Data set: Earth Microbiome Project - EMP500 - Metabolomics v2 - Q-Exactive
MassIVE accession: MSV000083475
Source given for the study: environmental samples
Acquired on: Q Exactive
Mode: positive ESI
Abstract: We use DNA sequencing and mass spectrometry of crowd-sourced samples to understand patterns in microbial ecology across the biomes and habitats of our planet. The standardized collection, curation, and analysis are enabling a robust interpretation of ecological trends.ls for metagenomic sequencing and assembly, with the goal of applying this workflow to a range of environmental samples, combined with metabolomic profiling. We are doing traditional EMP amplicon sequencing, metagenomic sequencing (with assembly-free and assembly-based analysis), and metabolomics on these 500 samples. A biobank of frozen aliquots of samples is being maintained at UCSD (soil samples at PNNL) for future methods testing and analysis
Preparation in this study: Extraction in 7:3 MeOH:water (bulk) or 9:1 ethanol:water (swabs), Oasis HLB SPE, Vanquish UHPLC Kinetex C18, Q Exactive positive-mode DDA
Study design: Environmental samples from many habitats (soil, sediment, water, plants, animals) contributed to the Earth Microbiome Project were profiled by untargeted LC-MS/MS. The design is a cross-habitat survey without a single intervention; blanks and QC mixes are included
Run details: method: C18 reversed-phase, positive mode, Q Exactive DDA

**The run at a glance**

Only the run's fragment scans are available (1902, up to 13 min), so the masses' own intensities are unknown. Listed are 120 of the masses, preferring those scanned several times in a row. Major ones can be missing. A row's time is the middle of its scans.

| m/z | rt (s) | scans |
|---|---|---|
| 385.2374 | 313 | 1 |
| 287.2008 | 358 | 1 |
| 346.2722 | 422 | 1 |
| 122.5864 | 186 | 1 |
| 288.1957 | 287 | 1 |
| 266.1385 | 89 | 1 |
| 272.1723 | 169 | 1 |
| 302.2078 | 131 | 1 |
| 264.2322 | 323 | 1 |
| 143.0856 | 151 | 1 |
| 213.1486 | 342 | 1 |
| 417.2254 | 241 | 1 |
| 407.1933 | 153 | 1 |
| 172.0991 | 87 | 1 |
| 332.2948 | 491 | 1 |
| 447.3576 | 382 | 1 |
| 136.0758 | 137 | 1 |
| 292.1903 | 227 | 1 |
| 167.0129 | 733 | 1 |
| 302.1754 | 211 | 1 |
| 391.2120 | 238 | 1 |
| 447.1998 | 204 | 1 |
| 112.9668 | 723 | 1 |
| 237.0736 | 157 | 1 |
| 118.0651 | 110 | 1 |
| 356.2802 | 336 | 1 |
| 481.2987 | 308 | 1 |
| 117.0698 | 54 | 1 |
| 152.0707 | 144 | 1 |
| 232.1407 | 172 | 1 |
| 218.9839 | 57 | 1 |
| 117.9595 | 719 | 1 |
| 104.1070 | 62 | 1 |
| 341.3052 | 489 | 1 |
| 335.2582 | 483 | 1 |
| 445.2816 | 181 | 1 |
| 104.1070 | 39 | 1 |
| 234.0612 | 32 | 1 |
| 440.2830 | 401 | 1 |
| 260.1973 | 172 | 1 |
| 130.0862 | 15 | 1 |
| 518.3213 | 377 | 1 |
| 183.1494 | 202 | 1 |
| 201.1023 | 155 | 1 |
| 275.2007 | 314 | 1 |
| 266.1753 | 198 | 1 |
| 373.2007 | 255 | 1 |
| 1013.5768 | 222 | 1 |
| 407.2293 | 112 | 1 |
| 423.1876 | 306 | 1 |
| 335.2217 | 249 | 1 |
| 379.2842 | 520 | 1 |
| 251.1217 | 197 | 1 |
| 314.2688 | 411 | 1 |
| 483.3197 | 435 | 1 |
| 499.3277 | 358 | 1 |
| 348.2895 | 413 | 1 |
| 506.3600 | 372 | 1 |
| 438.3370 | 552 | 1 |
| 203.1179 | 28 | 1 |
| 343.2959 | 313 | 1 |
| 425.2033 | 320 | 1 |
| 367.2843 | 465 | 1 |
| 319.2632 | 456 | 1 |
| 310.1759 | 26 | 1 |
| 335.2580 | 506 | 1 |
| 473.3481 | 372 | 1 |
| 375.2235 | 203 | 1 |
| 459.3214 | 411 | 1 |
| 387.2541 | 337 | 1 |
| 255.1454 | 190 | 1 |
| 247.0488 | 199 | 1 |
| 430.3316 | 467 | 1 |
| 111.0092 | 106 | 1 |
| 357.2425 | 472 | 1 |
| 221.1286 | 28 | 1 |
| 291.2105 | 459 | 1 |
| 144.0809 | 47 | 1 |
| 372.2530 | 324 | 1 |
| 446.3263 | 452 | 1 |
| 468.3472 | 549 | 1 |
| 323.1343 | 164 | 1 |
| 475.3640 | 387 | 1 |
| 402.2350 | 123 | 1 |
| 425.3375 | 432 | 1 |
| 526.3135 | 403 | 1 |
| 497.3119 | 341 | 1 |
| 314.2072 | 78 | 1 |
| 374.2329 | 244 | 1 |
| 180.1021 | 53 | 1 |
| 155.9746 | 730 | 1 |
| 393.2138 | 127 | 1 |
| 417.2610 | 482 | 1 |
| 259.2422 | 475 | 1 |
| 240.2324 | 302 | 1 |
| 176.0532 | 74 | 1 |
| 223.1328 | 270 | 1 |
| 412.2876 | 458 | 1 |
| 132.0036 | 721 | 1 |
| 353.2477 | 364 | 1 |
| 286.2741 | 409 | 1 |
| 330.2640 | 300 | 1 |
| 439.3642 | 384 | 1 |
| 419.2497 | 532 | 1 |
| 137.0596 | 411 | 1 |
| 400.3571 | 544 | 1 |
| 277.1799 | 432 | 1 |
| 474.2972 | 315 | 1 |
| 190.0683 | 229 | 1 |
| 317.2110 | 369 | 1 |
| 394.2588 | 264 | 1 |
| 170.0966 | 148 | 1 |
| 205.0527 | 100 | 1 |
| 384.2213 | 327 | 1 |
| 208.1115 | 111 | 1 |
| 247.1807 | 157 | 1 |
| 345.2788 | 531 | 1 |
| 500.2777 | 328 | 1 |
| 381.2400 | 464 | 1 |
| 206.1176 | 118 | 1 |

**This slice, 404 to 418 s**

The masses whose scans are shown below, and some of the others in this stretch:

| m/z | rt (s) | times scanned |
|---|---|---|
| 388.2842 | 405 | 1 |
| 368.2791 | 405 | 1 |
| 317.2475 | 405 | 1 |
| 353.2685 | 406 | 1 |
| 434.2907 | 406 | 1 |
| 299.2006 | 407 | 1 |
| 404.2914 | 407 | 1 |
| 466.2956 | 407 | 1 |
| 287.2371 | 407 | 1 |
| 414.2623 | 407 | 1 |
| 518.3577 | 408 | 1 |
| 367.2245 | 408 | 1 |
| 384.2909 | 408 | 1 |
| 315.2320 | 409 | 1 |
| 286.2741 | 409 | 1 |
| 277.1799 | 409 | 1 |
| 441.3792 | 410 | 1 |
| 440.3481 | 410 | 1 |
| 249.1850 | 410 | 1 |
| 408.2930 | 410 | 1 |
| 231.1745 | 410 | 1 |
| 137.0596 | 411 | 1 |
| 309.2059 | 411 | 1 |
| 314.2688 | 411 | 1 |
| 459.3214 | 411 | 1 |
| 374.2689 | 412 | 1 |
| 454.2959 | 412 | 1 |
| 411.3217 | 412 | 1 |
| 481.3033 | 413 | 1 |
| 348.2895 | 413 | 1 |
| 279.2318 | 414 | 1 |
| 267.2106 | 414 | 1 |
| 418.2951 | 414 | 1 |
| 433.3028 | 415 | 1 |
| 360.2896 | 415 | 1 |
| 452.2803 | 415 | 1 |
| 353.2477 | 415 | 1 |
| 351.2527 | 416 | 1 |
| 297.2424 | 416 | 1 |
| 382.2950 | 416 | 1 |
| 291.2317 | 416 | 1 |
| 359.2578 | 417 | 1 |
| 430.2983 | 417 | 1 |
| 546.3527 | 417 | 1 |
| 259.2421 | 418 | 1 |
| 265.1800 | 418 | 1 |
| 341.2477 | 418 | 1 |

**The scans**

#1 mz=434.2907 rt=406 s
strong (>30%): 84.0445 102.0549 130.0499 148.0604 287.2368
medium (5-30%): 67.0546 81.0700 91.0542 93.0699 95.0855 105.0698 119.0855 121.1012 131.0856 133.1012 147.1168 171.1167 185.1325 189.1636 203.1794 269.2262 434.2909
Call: Likely the lipid FA 20:4 amide of glutamic acid (C25H39NO5, [M+H]+). (p = 0.79).
Fragment ions:
- m/z 67.0546 C5H7+
- m/z 81.0700 C6H9+
- m/z 84.0445 C4H6NO+
- m/z 91.0542 C7H7+
- m/z 93.0699 C7H9+
- m/z 95.0855 C7H11+
- m/z 102.0549 C4H8NO2+
- m/z 105.0698 C8H9+
- m/z 119.0855 C9H11+
- m/z 121.1012 C9H13+
- m/z 130.0499 C5H8NO3+
- m/z 131.0856 C10H11+
- m/z 133.1012 C10H13+
- m/z 147.1168 C11H15+
- m/z 148.0604 C5H10NO4+
- m/z 171.1167 C13H15+
- m/z 185.1325 C14H17+
- m/z 189.1636 C14H21+
- m/z 203.1794 C15H23+
- m/z 269.2262 C20H29+
- m/z 287.2368 C20H31O+
- m/z 434.2909 C25H40NO5+ precursor

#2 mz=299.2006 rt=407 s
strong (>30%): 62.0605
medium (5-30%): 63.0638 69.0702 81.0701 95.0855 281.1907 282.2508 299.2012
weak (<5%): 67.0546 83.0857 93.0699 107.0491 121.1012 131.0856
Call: Composition C20H27O2+; not identified further. Much of the strong signal is not assigned to this ion.

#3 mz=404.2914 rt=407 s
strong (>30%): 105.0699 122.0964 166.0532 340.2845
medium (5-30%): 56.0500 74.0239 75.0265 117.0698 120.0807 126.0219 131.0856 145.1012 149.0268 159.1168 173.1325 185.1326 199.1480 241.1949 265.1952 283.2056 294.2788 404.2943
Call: Low-mass fragments fit 173.1325 C13H17+, 159.1168 C12H15+, 145.1012 C11H13+, 131.0856 C10H11+, 122.0964 C8H12N+, 120.0807 C8H10N+, 117.0698 C9H9+, 105.0699 C8H9+, 74.0239 C2H4NO2+, 56.0500 C3H6N+. Formula: undetermined. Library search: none.

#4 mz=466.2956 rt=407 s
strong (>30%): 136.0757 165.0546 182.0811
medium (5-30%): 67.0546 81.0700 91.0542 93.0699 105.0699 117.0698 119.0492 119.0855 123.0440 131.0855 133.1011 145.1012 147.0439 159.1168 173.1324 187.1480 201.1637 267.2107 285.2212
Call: C29H39NO4, seen as [M+H]+: FA 20:5 amide of tyrosine. Double-bond position and branching are not determined. (N-acyl amide).
Fragment ions:
- m/z 81.0700 C6H9+
- m/z 91.0542 C7H7+
- m/z 93.0699 C7H9+
- m/z 105.0699 C8H9+
- m/z 117.0698 C9H9+
- m/z 119.0492 C8H7O+
- m/z 119.0855 C9H11+
- m/z 123.0440 C7H7O2+
- m/z 131.0855 C10H11+
- m/z 133.1011 C10H13+
- m/z 136.0757 C8H10NO+
- m/z 145.1012 C11H13+
- m/z 147.0439 C9H7O2+
- m/z 159.1168 C12H15+
- m/z 165.0546 C9H9O3+
- m/z 173.1324 C13H17+
- m/z 182.0811 C9H12NO3+
- m/z 187.1480 C14H19+
- m/z 201.1637 C15H21+
- m/z 267.2107 C20H27+
- m/z 285.2212 C20H29O+

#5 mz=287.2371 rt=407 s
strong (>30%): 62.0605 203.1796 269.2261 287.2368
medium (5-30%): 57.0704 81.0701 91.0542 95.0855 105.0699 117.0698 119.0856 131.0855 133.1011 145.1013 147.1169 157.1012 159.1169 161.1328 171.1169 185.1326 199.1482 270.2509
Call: Composition C20H31O+; not identified further. (p = 1.00).
Fragment ions:
- m/z 57.0704 C4H9+
- m/z 81.0701 C6H9+
- m/z 91.0542 C7H7+
- m/z 95.0855 C7H11+
- m/z 105.0699 C8H9+
- m/z 117.0698 C9H9+
- m/z 119.0856 C9H11+
- m/z 131.0855 C10H11+
- m/z 133.1011 C10H13+
- m/z 145.1013 C11H13+
- m/z 147.1169 C11H15+
- m/z 157.1012 C12H13+
- m/z 159.1169 C12H15+
- m/z 161.1328 C12H17+
- m/z 171.1169 C13H15+
- m/z 185.1326 C14H17+
- m/z 199.1482 C15H19+ loss of C5H12O
- m/z 203.1796 C15H23+ loss of C5H8O
- m/z 269.2261 C20H29+ loss of H2O
- m/z 287.2368 C20H31O+ precursor

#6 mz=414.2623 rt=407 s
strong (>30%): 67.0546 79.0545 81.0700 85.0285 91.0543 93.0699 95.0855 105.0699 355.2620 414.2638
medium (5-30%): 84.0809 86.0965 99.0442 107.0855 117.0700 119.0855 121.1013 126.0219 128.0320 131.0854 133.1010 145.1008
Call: Tentative composition C23H37NNaO4+. Another ion of the same compound would help confirm this. (p = 0.71).
Fragment ions:
- m/z 67.0546 C5H7+
- m/z 79.0545 C6H7+
- m/z 81.0700 C6H9+
- m/z 84.0809 C5H10N+
- m/z 85.0285 C4H5O2+
- m/z 86.0965 C5H12N+
- m/z 91.0543 C7H7+
- m/z 93.0699 C7H9+
- m/z 95.0855 C7H11+
- m/z 99.0442 C5H7O2+
- m/z 105.0699 C8H9+
- m/z 107.0855 C8H11+
- m/z 117.0700 C9H9+
- m/z 119.0855 C9H11+
- m/z 121.1013 C9H13+
- m/z 128.0320 C3H7NNaO3+
- m/z 131.0854 C10H11+
- m/z 133.1010 C10H13+
- m/z 145.1008 C11H13+
- m/z 414.2638 C23H37NNaO4+ precursor

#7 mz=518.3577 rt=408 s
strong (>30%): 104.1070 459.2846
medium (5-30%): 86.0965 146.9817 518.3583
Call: Likely the lipid LPC O-17:0 (C25H54NO6P, [M+Na]+). (p = 0.74).
Fragment ions:
- m/z 86.0965 C5H12N+
- m/z 104.1070 C5H14NO+
- m/z 146.9817 C2H5NaO4P+
- m/z 459.2846 C22H45NaO6P+ loss of C3H9N
- m/z 518.3583 C25H54NNaO6P+ precursor

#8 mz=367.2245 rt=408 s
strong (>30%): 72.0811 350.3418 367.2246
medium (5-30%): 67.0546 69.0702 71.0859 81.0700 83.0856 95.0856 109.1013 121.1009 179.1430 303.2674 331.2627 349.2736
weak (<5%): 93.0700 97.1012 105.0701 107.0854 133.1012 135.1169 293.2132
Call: Composition C22H32NaO3+; not identified further. Another ion of the same compound would help confirm this.

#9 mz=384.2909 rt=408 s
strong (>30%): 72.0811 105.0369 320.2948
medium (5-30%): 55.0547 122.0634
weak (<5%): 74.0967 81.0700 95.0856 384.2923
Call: Low-mass fragments fit 72.0811 C4H10N+, 55.0547 C4H7+. Formula: undetermined. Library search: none.

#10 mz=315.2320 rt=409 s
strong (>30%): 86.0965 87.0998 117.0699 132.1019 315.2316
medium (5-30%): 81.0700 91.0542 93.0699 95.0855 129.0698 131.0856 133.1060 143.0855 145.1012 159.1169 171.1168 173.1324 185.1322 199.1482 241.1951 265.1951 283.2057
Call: Precursor loses CH4O to 283.2057. Low-mass fragments fit 173.1324 C13H17+, 171.1168 C13H15+, 159.1169 C12H15+, 145.1012 C11H13+, 143.0855 C11H11+, 131.0856 C10H11+, 129.0698 C10H9+, 117.0699 C9H9+, 95.0855 C7H11+, 93.0699 C7H9+, 91.0542 C7H7+, 86.0965 C5H12N+, 81.0700 C6H9+. Formula: undetermined. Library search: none.

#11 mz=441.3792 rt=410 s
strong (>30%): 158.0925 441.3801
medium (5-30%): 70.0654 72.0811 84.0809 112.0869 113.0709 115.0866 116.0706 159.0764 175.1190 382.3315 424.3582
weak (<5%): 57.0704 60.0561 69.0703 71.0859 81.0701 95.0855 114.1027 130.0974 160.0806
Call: [M+H]+ of C24H48N4O3; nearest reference C(CCN=C(N)N)C(NC(=O)CCCCCCCCCCCCCCCCC)C(=O)O, or a close isomer. Chain, branch and double-bond positions are not determined.
Fragment ions:
- m/z 57.0704 C4H9+
- m/z 69.0703 C5H9+
- m/z 70.0654 C4H8N+
- m/z 71.0859 C5H11+
- m/z 72.0811 C4H10N+
- m/z 81.0701 C6H9+
- m/z 95.0855 C7H11+
- m/z 112.0869 C5H10N3+
- m/z 113.0709 C5H9N2O+
- m/z 114.1027 C5H12N3+
- m/z 115.0866 C5H11N2O+
- m/z 116.0706 C5H10NO2+
- m/z 130.0974 C5H12N3O+
- m/z 158.0925 C6H12N3O2+
- m/z 159.0764 C6H11N2O3+
- m/z 175.1190 C6H15N4O2+
- m/z 382.3315 C23H44NO3+ loss of CH5N3
- m/z 441.3801 C24H49N4O3+ precursor

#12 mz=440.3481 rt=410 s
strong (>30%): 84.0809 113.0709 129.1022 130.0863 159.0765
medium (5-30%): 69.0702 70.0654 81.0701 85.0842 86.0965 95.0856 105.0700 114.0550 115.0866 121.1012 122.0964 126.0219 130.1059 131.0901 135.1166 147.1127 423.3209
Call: Likely the lipid FA 18:1 amide of citrulline (C24H45N3O4, [M+H]+). (p = 0.76).
Fragment ions:
- m/z 69.0702 C5H9+
- m/z 70.0654 C4H8N+
- m/z 81.0701 C6H9+
- m/z 84.0809 C5H10N+
- m/z 86.0965 C5H12N+
- m/z 95.0856 C7H11+
- m/z 105.0700 C8H9+
- m/z 113.0709 C5H9N2O+
- m/z 114.0550 C5H8NO2+
- m/z 115.0866 C5H11N2O+
- m/z 121.1012 C9H13+
- m/z 122.0964 C8H12N+
- m/z 129.1022 C6H13N2O+
- m/z 130.0863 C6H12NO2+
- m/z 135.1166 C10H15+
- m/z 147.1127 C6H15N2O2+
- m/z 159.0765 C6H11N2O3+
- m/z 423.3209 C24H43N2O4+ loss of NH3

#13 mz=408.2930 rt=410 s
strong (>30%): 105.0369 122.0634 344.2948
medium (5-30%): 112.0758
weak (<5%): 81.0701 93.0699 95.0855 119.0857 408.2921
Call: Ion C24H42NO2S+; neutral C24H41NO2S, RDBE 5; structure open.
Fragment ions:
- m/z 81.0701 C6H9+
- m/z 93.0699 C7H9+
- m/z 95.0855 C7H11+
- m/z 105.0369 C4H9OS+
- m/z 112.0758 C6H10NO+
- m/z 119.0857 C9H11+
- m/z 122.0634 C4H12NOS+
- m/z 344.2948 C23H38NO+ loss of CH4OS
- m/z 408.2921 C24H42NO2S+ precursor

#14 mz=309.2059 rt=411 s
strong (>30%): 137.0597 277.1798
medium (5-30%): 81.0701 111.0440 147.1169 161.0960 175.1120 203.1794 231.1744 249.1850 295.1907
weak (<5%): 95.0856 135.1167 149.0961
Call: C18H29O4+; most likely C18H28O4 as [M+H]+. No structure assigned. (p = 0.80).
Fragment ions:
- m/z 81.0701 C6H9+
- m/z 95.0856 C7H11+
- m/z 111.0440 C6H7O2+
- m/z 135.1167 C10H15+
- m/z 137.0597 C8H9O2+
- m/z 147.1169 C11H15+
- m/z 149.0961 C10H13O+
- m/z 161.0960 C11H13O+
- m/z 175.1120 C12H15O+
- m/z 203.1794 C15H23+
- m/z 231.1744 C16H23O+ loss of C2H6O3
- m/z 249.1850 C16H25O2+ loss of C2H4O2
- m/z 277.1798 C17H25O3+ loss of CH4O
- m/z 295.1907 C17H27O4+ loss of CH2

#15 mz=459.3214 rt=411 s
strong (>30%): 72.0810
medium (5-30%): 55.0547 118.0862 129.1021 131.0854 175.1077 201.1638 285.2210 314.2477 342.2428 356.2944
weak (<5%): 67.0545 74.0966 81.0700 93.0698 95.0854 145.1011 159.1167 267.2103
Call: C27H43N2O4+; most likely C27H42N2O4 as [M+H]+. No structure assigned. (p = 0.86). Likely class: Carboxylic acids and derivatives.
Fragment ions:
- m/z 55.0547 C4H7+
- m/z 67.0545 C5H7+
- m/z 72.0810 C4H10N+
- m/z 74.0966 C4H12N+
- m/z 81.0700 C6H9+
- m/z 93.0698 C7H9+
- m/z 95.0854 C7H11+
- m/z 118.0862 C5H12NO2+
- m/z 129.1021 C6H13N2O+
- m/z 131.0854 C10H11+
- m/z 145.1011 C11H13+
- m/z 159.1167 C12H15+
- m/z 175.1077 C7H15N2O3+
- m/z 201.1638 C15H21+
- m/z 267.2103 C20H27+
- m/z 285.2210 C20H29O+
- m/z 314.2477 C21H32NO+
- m/z 342.2428 C22H32NO2+
- m/z 356.2944 C24H38NO+

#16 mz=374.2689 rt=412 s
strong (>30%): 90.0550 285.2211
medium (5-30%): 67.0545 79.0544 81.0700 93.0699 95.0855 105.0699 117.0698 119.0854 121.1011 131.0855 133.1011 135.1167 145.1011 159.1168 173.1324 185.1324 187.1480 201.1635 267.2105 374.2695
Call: C23H35NO3, [M+H]+: FA 20:5 amide of alanine or an isomer (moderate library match). Class: N-acyl amide.
Fragment ions:
- m/z 79.0544 C6H7+
- m/z 81.0700 C6H9+
- m/z 90.0550 C3H8NO2+
- m/z 93.0699 C7H9+
- m/z 95.0855 C7H11+
- m/z 105.0699 C8H9+
- m/z 117.0698 C9H9+
- m/z 119.0854 C9H11+
- m/z 121.1011 C9H13+
- m/z 131.0855 C10H11+
- m/z 133.1011 C10H13+
- m/z 135.1167 C10H15+
- m/z 145.1011 C11H13+
- m/z 159.1168 C12H15+
- m/z 173.1324 C13H17+
- m/z 185.1324 C14H17+
- m/z 187.1480 C14H19+
- m/z 201.1635 C15H21+
- m/z 267.2105 C20H27+
- m/z 285.2211 C20H29O+ loss of C3H7NO2
- m/z 374.2695 C23H36NO3+ precursor

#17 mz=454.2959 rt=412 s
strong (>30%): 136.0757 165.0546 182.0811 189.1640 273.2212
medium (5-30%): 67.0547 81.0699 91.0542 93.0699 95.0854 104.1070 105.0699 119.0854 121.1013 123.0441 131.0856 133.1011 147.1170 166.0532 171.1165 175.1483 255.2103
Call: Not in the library, but it fragments like FA 22:4 amide of tyrosine offset by -42.0470 = -C3H6. (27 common, 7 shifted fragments) That gives C28H39NO4 ([M+H]+). Likely change: C3H6 fewer (shorter chain). The link is tentative.
Fragment ions:
- m/z 67.0547 C5H7+
- m/z 81.0699 C6H9+
- m/z 91.0542 C7H7+
- m/z 93.0699 C7H9+
- m/z 95.0854 C7H11+
- m/z 105.0699 C8H9+
- m/z 119.0854 C9H11+
- m/z 121.1013 C9H13+
- m/z 123.0441 C7H7O2+
- m/z 131.0856 C10H11+
- m/z 133.1011 C10H13+
- m/z 136.0757 C8H10NO+
- m/z 147.1170 C11H15+
- m/z 165.0546 C9H9O3+
- m/z 171.1165 C13H15+
- m/z 175.1483 C13H19+
- m/z 182.0811 C9H12NO3+
- m/z 189.1640 C14H21+
- m/z 255.2103 C19H27+
- m/z 273.2212 C19H29O+

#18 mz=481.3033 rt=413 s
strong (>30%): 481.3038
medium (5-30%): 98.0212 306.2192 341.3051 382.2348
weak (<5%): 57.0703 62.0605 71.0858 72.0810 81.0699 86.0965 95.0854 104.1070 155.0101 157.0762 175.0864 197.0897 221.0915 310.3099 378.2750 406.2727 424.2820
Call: Appears at about the same time as scan 15, and together they fit one molecule, C27H42N2O4, as [M+H]+ there and [M+Na]+ here. Going by this scan only: Low-mass fragments fit 157.0762 C10H9N2+, 104.1070 C5H14NO+, 95.0854 C7H11+, 86.0965 C5H12N+, 81.0699 C6H9+, 72.0810 C4H10N+, 71.0858 C5H11+, 62.0605 C2H8NO+, 57.0703 C4H9+. Formula candidates: C27H42N2NaO4+ 0.15. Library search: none.

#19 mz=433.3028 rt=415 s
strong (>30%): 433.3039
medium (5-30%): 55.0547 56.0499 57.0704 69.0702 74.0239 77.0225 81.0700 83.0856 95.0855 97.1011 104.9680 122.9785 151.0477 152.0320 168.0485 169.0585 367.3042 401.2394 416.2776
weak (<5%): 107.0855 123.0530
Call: Low-mass fragments fit 107.0855 C8H11+, 97.1011 C7H13+, 95.0855 C7H11+, 83.0856 C6H11+, 81.0700 C6H9+, 74.0239 C2H4NO2+, 69.0702 C5H9+, 57.0704 C4H9+, 56.0499 C3H6N+, 55.0547 C4H7+. Formula: undetermined. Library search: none.

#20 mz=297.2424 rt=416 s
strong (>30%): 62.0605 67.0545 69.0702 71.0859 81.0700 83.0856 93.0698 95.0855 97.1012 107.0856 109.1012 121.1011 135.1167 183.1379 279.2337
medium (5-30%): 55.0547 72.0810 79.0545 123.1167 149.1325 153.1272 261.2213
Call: Composition C18H33O3+; not identified further. (p = 1.00).
Fragment ions:
- m/z 55.0547 C4H7+
- m/z 67.0545 C5H7+
- m/z 69.0702 C5H9+
- m/z 71.0859 C5H11+
- m/z 79.0545 C6H7+
- m/z 81.0700 C6H9+
- m/z 83.0856 C6H11+
- m/z 93.0698 C7H9+
- m/z 95.0855 C7H11+
- m/z 97.1012 C7H13+
- m/z 107.0856 C8H11+
- m/z 109.1012 C8H13+
- m/z 121.1011 C9H13+
- m/z 123.1167 C9H15+
- m/z 135.1167 C10H15+
- m/z 149.1325 C11H17+
- m/z 153.1272 C10H17O+
- m/z 183.1379 C11H19O2+
- m/z 261.2213 C18H29O+ loss of 2 H2O

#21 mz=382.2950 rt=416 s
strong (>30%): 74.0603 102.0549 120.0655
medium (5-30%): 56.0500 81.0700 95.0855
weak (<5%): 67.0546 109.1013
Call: Composition C22H40NO4+; not identified further. (p = 1.00).
Fragment ions:
- m/z 56.0500 C3H6N+
- m/z 67.0546 C5H7+
- m/z 74.0603 C3H8NO+
- m/z 81.0700 C6H9+
- m/z 95.0855 C7H11+
- m/z 102.0549 C4H8NO2+
- m/z 109.1013 C8H13+
- m/z 120.0655 C4H10NO3+

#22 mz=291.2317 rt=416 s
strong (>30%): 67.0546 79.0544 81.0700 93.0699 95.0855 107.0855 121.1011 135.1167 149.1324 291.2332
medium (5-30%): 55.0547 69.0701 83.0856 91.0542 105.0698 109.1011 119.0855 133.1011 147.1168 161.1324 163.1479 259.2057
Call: Composition C19H31O2+; not identified further. (p = 1.00). Likely class: Fatty Acyls.
Fragment ions:
- m/z 55.0547 C4H7+
- m/z 67.0546 C5H7+
- m/z 69.0701 C5H9+
- m/z 79.0544 C6H7+
- m/z 81.0700 C6H9+
- m/z 83.0856 C6H11+
- m/z 91.0542 C7H7+
- m/z 93.0699 C7H9+
- m/z 95.0855 C7H11+
- m/z 105.0698 C8H9+
- m/z 107.0855 C8H11+
- m/z 109.1011 C8H13+
- m/z 119.0855 C9H11+
- m/z 121.1011 C9H13+
- m/z 133.1011 C10H13+
- m/z 135.1167 C10H15+
- m/z 147.1168 C11H15+
- m/z 149.1324 C11H17+
- m/z 161.1324 C12H17+
- m/z 163.1479 C12H19+
- m/z 259.2057 C18H27O+ loss of CH4O
- m/z 291.2332 C19H31O2+ precursor

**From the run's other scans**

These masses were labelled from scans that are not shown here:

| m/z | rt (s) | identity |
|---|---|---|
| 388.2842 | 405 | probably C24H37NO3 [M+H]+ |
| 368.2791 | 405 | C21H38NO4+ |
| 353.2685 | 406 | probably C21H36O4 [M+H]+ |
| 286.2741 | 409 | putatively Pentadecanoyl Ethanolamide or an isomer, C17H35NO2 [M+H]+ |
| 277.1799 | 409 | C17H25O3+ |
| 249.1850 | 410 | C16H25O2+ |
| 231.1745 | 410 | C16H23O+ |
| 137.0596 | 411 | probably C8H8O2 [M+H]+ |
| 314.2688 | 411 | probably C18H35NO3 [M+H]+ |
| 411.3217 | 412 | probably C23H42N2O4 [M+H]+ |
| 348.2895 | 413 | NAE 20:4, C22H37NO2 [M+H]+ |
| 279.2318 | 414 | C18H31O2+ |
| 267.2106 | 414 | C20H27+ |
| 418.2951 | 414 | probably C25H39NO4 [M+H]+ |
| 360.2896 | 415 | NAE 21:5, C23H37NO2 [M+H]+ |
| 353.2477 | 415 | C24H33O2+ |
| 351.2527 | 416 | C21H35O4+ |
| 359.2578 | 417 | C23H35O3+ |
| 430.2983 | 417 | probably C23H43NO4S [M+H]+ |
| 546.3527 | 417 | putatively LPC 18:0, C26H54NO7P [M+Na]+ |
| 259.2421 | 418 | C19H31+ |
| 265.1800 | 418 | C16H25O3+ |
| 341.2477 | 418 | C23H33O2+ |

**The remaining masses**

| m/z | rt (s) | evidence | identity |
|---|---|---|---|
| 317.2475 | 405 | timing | probably [M+H-2H2O]+ of the molecule that gives 353.2685 (C21H36O4) |
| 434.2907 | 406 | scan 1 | likely FA 20:4 amide of glutamic acid, C25H39NO5 [M+H]+ |
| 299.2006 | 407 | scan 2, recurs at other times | probably C20H27O2+ (the spectrum may be mixed) (perhaps background, or a peak's tail) |
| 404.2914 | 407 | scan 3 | unknown |
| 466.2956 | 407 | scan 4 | putatively FA 20:5 amide of tyrosine, C29H39NO4 [M+H]+ |
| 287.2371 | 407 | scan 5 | C20H31O+ |
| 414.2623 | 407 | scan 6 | tentatively C23H37NNaO4+ |
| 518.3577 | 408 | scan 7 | likely LPC O-17:0, C25H54NO6P [M+Na]+ |
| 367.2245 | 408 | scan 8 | probably C22H32NaO3+ |
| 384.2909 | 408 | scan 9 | unknown |
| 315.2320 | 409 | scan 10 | unknown |
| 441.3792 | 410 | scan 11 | tentatively CCCCCCCCCCCCCCCCCC(=O)NC(CCCN=C(N)N)C(=O)O or an isomer, C24H48N4O3 [M+H]+ |
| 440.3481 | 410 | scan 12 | likely FA 18:1 amide of citrulline, C24H45N3O4 [M+H]+ |
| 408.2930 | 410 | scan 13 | C24H42NO2S+ |
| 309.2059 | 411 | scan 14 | probably C18H28O4 [M+H]+ |
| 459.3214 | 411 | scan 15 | probably C27H42N2O4 [M+H]+ |
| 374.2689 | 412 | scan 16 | tentatively FA 20:5 amide of alanine or an isomer, C23H35NO3 [M+H]+ |
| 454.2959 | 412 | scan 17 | probably C28H39NO4 [M+H]+ |
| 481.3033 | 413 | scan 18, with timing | probably [M+Na]+ of the molecule that gives 459.3214 (C27H42N2O4) |
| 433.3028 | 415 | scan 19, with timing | probably [M+Na]+ of the molecule that gives 411.3217 (C23H42N2O4) |
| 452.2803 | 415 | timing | probably [M+Na]+ of the molecule that gives 430.2983 (C23H43NO4S) |
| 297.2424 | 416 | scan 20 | C18H33O3+ |
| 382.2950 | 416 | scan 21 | C22H40NO4+ |
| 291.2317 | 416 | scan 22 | C19H31O2+ |

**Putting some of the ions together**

- At 406 s, 2 masses probably come from one molecule, C21H36O4: 353.2685 [M+H]+ and 317.2475 [M+H-2H2O]+.
- At 411 s, 2 masses probably come from one molecule, C27H42N2O4: 459.3214 [M+H]+ and 481.3033 [M+Na]+.
- At 412 s, 2 masses probably come from one molecule, C23H42N2O4: 411.3217 [M+H]+ and 433.3028 [M+Na]+.
- At 417 s, 2 masses probably come from one molecule, C23H43NO4S: 430.2983 [M+H]+ and 452.2803 [M+Na]+.